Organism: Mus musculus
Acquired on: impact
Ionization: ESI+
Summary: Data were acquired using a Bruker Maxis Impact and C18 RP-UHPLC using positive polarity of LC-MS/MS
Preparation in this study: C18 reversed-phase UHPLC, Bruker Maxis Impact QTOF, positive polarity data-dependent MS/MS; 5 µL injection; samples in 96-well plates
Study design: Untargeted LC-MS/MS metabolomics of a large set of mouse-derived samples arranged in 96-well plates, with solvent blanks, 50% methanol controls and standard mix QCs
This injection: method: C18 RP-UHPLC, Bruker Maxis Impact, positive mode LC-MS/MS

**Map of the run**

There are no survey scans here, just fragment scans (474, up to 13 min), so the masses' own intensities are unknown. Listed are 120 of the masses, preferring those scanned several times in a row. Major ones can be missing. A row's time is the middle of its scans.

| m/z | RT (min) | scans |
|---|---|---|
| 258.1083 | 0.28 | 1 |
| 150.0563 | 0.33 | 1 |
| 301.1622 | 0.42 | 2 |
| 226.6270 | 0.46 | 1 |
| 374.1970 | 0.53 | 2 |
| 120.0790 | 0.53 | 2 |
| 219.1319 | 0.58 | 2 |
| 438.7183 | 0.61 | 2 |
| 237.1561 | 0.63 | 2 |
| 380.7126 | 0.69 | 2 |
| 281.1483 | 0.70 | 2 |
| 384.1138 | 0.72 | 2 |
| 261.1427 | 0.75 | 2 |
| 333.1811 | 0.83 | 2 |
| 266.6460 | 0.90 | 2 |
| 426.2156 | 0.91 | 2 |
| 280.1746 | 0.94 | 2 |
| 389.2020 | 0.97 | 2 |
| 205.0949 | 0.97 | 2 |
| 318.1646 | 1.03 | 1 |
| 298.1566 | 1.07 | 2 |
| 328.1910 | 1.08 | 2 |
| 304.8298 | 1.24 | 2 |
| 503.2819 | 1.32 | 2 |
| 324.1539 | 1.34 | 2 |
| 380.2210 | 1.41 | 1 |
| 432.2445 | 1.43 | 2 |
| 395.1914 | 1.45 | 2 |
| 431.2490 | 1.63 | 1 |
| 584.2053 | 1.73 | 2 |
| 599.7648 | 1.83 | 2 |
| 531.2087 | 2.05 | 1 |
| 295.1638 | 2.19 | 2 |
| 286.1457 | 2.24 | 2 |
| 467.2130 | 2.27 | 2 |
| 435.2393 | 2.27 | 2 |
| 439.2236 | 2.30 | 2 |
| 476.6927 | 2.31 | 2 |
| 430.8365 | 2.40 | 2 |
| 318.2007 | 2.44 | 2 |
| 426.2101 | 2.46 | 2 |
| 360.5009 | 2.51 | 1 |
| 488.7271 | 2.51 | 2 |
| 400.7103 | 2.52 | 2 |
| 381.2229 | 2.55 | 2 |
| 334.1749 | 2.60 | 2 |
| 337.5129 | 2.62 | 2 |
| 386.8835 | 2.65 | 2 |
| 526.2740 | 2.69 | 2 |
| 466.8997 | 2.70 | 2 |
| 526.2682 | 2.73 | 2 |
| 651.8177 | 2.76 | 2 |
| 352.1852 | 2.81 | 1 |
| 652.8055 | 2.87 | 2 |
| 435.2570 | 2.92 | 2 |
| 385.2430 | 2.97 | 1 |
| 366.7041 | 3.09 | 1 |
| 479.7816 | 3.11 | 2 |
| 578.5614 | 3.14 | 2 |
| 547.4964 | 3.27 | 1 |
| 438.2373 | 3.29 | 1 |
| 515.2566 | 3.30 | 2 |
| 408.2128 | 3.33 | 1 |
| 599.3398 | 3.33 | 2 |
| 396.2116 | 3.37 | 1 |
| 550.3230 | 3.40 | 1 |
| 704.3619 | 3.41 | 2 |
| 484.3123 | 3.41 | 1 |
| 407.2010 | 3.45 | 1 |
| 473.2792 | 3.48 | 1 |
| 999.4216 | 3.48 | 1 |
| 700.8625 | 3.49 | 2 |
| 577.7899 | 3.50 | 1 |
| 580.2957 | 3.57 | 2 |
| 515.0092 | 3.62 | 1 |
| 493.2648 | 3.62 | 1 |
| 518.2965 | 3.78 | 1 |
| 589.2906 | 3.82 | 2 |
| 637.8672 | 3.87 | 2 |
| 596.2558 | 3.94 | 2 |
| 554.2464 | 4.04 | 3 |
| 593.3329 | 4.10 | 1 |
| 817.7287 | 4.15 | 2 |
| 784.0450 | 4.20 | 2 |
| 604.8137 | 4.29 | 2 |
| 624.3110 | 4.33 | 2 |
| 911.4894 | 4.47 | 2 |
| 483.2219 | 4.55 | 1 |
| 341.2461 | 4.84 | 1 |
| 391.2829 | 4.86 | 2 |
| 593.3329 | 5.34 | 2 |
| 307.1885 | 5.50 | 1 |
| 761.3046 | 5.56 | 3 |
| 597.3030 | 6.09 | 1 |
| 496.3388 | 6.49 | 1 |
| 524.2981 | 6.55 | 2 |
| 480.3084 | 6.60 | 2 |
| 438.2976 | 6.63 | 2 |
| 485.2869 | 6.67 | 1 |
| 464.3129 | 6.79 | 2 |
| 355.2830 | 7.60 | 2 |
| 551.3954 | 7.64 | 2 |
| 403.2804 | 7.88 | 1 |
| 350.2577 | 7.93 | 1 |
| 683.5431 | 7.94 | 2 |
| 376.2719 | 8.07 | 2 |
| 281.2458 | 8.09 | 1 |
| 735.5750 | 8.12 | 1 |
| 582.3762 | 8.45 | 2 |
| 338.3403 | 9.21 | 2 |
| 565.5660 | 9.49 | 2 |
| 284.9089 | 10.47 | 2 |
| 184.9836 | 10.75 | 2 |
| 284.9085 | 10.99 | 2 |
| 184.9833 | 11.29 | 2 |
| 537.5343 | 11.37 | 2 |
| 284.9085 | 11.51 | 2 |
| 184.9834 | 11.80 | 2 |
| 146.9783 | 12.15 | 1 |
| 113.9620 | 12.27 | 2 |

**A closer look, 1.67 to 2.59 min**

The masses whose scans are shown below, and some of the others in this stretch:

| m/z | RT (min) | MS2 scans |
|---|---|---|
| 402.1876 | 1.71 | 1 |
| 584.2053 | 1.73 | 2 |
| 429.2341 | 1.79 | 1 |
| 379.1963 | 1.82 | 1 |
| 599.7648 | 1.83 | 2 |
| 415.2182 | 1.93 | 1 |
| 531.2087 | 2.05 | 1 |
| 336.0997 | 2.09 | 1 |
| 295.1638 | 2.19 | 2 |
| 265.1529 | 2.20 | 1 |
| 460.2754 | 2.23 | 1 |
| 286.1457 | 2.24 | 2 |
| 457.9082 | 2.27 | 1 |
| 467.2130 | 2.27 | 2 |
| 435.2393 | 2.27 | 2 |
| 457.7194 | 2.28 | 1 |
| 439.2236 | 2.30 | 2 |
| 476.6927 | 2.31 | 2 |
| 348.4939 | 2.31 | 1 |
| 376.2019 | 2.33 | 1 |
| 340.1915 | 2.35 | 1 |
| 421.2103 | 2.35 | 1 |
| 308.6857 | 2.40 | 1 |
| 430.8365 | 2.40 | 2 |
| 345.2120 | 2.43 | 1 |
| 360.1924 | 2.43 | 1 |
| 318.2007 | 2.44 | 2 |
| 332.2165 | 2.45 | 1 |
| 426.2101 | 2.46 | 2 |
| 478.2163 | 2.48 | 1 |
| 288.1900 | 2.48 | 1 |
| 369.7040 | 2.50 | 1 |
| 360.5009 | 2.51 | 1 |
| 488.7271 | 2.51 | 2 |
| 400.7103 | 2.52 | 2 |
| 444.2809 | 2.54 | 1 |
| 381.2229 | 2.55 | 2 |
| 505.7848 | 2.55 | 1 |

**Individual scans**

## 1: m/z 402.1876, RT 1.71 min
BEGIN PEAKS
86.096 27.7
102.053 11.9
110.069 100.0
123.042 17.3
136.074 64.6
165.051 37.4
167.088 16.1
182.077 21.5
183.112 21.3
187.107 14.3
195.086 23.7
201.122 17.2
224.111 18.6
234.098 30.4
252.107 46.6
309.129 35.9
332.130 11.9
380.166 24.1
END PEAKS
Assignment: By mass alone: 102.053 C4H8NO2+, 86.096 C5H12N+.

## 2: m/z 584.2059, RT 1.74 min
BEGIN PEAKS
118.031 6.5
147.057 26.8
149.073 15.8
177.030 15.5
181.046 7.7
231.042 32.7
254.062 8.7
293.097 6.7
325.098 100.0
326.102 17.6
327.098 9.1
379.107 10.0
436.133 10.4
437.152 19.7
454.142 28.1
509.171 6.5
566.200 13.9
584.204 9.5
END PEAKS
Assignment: Tentative composition C21H38N5O10S2+. Estimated probability 0.52.
Peak formulas, by exact mass:
  m/z 118.031 C4H8NOS+
  m/z 147.057 C5H11N2OS+
  m/z 149.073 C5H13N2OS+
  m/z 181.046 C5H13N2OS2+
  m/z 437.152 C17H29N2O9S+ (loss of C4H9N3OS)
  m/z 509.171 C19H33N4O8S2+ (loss of C2H5NO2)
  m/z 584.204 C21H38N5O10S2+ (precursor)

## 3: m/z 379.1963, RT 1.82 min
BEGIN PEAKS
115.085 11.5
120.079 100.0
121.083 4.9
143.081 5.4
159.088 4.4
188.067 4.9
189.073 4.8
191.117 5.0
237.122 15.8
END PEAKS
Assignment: By mass alone: 115.085 C5H11N2O+. Ranked ion formulas (unconfirmed): C18H27N4O5+, score 0.10.

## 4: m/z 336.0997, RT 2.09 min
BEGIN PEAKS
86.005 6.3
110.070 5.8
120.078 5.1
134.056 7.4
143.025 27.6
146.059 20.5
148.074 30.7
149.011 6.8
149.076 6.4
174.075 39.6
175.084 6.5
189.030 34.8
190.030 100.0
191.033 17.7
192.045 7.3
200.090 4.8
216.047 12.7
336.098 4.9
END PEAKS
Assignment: Ion C15H18N3O4S+, likely [M+H]+ of C15H17N3O4S; structure open. Estimated probability 0.95. Likely class: Carboxylic acids and derivatives.
Possible structures for C15H17N3O4S [M+H]+ (probability):
  O=C(O)CNC(=O)C1CSC(Cc2c[nH]c3ccc(O)cc23)N1 (in silico), p=0.23
  not listed, p=0.77
Peak formulas, by exact mass:
  m/z 86.005 C3H4NS+
  m/z 110.070 C5H8N3+
  m/z 143.025 C5H7N2OS+ (loss of C10H11NO3)
  m/z 146.059 C9H8NO+ (loss of C6H10N2O3S)
  m/z 148.074 C9H10NO+ (loss of C6H8N2O3S)
  m/z 174.075 C7H12NO4+ (loss of C8H6N2S)
  m/z 175.084 C10H11N2O+ (loss of C5H7NO3S)
  m/z 190.030 C10H8NOS+ (loss of C5H10N2O3)
  m/z 192.045 C10H10NOS+ (loss of C5H8N2O3)
  m/z 200.090 C9H14NO4+ (loss of C6H4N2S)
  m/z 216.047 C12H10NOS+ (loss of C3H8N2O3)
  m/z 336.098 C15H18N3O4S+ (precursor)

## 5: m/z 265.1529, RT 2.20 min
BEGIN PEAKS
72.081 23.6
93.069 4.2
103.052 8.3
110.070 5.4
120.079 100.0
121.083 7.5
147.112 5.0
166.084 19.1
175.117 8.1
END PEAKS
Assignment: Ion C14H21N2O3+, likely [M+H]+ of C14H20N2O3; structure open. Estimated probability 0.98.
Possible structures for C14H20N2O3 [M+H]+ (probability):
  Valylphenylalanine, CC(C)C(N)C(=O)NC(Cc1ccccc1)C(=O)O, p=0.10
  not listed, p=0.90
Peak formulas, by exact mass:
  m/z 72.081 C4H10N+ (loss of C10H11NO3)
  m/z 93.069 C7H9+ (loss of C7H12N2O3)
  m/z 147.112 C6H15N2O2+ (loss of C8H6O)
  m/z 166.084 C9H12NO2+ (loss of C5H9NO)

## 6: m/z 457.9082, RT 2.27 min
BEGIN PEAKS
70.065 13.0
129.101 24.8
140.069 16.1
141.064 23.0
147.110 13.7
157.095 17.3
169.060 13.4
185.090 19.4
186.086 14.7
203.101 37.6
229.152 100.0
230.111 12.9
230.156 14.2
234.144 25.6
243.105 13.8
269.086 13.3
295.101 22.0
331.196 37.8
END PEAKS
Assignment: By mass alone: 70.065 C4H8N+.

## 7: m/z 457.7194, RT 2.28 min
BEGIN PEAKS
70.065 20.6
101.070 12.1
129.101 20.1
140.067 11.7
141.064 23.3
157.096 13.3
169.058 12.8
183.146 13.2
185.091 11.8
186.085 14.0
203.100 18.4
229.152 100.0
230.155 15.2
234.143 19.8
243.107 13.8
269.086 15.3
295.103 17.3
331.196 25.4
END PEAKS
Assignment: By mass alone: 101.070 C4H9N2O+, 70.065 C4H8N+.

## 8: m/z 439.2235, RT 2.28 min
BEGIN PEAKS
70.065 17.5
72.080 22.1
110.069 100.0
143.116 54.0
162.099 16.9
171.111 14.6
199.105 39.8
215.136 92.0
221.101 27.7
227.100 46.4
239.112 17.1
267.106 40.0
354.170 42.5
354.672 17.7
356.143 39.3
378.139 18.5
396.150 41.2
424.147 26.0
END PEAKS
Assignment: By mass alone: 72.080 C4H10N+, 70.065 C4H8N+.

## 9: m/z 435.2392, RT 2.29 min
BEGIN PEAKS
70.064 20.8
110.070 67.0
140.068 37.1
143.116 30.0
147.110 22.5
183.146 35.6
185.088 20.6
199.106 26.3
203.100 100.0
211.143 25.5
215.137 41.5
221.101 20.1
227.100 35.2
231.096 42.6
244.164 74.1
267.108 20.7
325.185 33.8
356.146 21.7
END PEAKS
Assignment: By mass alone: 147.110 C6H15N2O2+, 70.064 C4H8N+.

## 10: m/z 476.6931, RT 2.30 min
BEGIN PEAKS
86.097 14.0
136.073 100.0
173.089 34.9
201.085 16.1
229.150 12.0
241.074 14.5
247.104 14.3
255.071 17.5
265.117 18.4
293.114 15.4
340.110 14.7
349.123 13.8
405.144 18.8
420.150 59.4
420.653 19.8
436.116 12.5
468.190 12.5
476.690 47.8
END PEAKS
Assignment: By mass alone: 86.097 C5H12N+.

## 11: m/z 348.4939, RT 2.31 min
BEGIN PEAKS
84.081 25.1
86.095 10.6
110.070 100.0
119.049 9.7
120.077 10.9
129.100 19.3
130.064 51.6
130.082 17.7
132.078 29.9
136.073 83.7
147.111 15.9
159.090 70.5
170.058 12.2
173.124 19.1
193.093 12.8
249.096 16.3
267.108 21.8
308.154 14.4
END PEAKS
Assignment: By mass alone: 130.064 C9H8N+, 86.095 C5H12N+, 84.081 C5H10N+.

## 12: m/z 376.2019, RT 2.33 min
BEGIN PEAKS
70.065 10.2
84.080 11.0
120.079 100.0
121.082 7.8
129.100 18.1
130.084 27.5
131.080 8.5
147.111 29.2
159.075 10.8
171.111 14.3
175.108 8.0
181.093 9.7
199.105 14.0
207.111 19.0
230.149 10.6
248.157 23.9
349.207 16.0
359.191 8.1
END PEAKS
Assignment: By mass alone: 84.080 C5H10N+, 70.065 C4H8N+.

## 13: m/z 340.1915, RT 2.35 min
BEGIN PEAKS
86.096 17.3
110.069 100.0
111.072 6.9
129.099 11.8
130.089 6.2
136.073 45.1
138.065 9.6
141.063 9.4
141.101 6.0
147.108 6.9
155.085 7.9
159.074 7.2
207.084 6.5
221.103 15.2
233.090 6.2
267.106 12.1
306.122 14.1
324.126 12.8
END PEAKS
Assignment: By mass alone: 86.096 C5H12N+.

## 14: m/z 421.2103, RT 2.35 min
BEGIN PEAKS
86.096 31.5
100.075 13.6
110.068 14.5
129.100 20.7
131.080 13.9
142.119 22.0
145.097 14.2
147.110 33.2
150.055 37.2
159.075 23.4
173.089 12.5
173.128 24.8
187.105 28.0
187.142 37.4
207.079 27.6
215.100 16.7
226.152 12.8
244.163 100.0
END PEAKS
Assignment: Ion C17H33N4O6S+, likely [M+H]+ of C17H32N4O6S; structure open. A better scan would help confirm this. Estimated probability 0.79.
Peak formulas, by exact mass:
  m/z 86.096 C5H12N+
  m/z 100.075 C5H10NO+
  m/z 131.080 C5H11N2O2+
  m/z 145.097 C6H13N2O2+
  m/z 147.110 C6H15N2O2+
  m/z 159.075 C6H11N2O3+
  m/z 173.089 C7H13N2O3+
  m/z 173.128 C8H17N2O2+
  m/z 187.105 C8H15N2O3+
  m/z 187.142 C9H19N2O2+
  m/z 215.100 C9H15N2O4+
  m/z 226.152 C11H20N3O2+ (loss of C6H13NO4S)
  m/z 244.163 C11H22N3O3+ (loss of C6H11NO3S)

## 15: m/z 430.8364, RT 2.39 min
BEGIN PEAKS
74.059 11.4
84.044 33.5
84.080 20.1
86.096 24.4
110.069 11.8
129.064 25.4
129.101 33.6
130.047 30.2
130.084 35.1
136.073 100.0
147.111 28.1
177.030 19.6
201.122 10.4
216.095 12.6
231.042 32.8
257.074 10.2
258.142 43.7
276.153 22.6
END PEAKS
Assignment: By mass alone: 86.096 C5H12N+, 84.080 C5H10N+, 84.044 C4H6NO+, 74.059 C3H8NO+.

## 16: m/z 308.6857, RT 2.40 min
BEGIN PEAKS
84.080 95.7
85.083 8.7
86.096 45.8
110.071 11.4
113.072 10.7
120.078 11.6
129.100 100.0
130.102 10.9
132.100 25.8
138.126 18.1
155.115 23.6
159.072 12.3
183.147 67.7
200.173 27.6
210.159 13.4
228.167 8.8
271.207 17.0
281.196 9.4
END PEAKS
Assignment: By mass alone: 86.096 C5H12N+, 84.080 C5H10N+.

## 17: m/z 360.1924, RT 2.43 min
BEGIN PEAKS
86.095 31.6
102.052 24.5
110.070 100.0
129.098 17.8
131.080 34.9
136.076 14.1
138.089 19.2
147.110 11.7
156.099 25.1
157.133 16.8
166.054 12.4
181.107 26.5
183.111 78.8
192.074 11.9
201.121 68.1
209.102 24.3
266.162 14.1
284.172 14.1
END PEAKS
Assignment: By mass alone: 147.110 C6H15N2O2+, 86.095 C5H12N+.

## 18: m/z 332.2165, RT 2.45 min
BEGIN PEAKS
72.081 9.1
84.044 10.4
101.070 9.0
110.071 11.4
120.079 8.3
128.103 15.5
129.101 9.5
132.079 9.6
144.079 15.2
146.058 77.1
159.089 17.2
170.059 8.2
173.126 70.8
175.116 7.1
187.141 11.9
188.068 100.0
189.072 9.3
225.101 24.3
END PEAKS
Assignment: Tentative composition C15H30N3O5+. Estimated probability 0.69.
Peak formulas, by exact mass:
  m/z 72.081 C4H10N+
  m/z 84.044 C4H6NO+
  m/z 101.070 C4H9N2O+
  m/z 110.071 C5H8N3+
  m/z 132.079 C9H10N+
  m/z 144.079 C10H10N+
  m/z 146.058 C9H8NO+
  m/z 159.089 C10H11N2+
  m/z 170.059 C11H8NO+
  m/z 173.126 C8H17N2O2+ (loss of C7H13NO3)
  m/z 187.141 C9H19N2O2+ (loss of C6H11NO3)

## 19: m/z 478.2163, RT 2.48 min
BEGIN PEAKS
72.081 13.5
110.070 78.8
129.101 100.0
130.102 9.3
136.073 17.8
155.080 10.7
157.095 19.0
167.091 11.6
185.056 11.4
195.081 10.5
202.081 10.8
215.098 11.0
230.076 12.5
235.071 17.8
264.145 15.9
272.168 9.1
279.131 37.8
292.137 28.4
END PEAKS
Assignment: By mass alone: 72.081 C4H10N+.

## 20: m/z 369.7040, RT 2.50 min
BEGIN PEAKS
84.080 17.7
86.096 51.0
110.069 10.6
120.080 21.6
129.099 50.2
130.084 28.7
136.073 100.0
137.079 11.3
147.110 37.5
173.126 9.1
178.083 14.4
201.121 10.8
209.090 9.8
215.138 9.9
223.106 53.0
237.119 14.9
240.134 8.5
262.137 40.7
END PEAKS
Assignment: By mass alone: 147.110 C6H15N2O2+, 86.096 C5H12N+, 84.080 C5H10N+.

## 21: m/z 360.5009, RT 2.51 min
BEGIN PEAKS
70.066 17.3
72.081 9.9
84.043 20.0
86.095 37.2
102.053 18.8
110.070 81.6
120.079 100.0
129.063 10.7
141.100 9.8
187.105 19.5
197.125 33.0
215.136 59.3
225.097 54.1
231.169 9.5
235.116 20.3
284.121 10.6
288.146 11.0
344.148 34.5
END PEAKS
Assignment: By mass alone: 102.053 C4H8NO2+, 86.095 C5H12N+, 72.081 C4H10N+, 70.066 C4H8N+.

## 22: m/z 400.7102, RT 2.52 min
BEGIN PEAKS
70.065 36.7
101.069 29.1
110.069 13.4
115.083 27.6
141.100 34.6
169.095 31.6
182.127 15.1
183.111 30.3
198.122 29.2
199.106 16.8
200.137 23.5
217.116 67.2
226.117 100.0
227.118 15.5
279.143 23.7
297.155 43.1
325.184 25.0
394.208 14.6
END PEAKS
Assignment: By mass alone: 101.069 C4H9N2O+, 70.065 C4H8N+.

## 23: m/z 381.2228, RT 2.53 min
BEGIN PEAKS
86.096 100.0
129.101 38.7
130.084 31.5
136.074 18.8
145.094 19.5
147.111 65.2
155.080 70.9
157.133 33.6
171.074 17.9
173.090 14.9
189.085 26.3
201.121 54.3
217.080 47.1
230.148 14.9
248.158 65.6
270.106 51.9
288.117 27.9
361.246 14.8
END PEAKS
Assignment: By mass alone: 86.096 C5H12N+.

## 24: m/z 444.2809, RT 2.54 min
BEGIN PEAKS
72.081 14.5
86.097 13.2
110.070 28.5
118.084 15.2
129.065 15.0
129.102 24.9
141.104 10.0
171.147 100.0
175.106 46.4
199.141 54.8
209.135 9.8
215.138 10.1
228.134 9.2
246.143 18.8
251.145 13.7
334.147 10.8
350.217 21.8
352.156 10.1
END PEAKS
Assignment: Ion C20H38N5O6+, likely [M+H]+ of C20H37N5O6; structure open. Estimated probability 0.88.
Possible structures for C20H37N5O6 [M+H]+ (probability):
  CC(NC(=O)C(NC(=O)C(N)C(C)C)C(C)C)C(=O)NCC(=O)NC(C(=O)O)C(C)C (in silico), p=0.19
  not listed, p=0.81
Peak formulas, by exact mass:
  m/z 72.081 C4H10N+
  m/z 86.097 C5H12N+
  m/z 110.070 C5H8N3+
  m/z 129.065 C5H9N2O2+
  m/z 171.147 C9H19N2O+
  m/z 175.106 C7H15N2O3+
  m/z 199.141 C10H19N2O2+
  m/z 209.135 C9H21O5+
  m/z 215.138 C10H19N2O3+
  m/z 246.143 C10H20N3O4+ (loss of C10H18N2O2)
  m/z 350.217 C17H28N5O3+

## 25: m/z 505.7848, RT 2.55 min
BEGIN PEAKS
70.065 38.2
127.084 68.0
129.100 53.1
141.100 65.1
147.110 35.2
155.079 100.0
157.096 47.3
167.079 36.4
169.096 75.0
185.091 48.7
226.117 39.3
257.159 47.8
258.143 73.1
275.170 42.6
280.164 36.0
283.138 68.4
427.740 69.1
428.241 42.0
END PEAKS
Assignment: By mass alone: 147.110 C6H15N2O2+, 70.065 C4H8N+.

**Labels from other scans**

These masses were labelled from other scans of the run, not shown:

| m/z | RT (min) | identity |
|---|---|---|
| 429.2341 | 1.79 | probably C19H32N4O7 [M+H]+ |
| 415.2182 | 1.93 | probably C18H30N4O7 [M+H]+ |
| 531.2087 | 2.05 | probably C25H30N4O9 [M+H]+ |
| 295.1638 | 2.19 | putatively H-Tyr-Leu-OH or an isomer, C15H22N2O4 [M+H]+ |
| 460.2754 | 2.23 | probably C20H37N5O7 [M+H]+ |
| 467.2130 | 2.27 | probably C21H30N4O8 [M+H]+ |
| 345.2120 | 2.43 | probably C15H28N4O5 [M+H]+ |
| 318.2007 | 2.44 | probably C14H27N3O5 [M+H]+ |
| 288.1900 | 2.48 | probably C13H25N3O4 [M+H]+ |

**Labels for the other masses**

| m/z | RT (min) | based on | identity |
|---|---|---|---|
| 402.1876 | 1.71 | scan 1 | no label |
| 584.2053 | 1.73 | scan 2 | tentatively C21H38N5O10S2+ |
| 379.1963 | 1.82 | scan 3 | no label |
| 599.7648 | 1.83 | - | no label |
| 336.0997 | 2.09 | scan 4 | probably C15H17N3O4S [M+H]+ |
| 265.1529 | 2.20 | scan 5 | probably C14H20N2O3 [M+H]+ |
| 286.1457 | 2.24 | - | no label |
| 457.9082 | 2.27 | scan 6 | no label |
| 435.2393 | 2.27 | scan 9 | no label |
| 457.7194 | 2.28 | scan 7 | no label |
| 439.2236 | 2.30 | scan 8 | no label |
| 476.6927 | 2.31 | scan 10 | no label |
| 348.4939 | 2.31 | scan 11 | no label |
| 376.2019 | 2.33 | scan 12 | no label |
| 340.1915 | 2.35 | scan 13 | no label |
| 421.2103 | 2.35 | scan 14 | probably C17H32N4O6S [M+H]+ |
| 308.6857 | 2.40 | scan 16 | no label |
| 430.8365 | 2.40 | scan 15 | no label |
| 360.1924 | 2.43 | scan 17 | no label |
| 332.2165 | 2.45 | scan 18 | tentatively C15H30N3O5+ |
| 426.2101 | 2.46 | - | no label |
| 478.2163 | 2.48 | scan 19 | no label |
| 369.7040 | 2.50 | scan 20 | no label |
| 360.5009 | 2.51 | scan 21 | no label |
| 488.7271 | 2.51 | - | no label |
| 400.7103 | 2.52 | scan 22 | no label |
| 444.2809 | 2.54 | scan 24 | probably C20H37N5O6 [M+H]+ |
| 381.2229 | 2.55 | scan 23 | no label |
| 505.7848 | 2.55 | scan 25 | no label |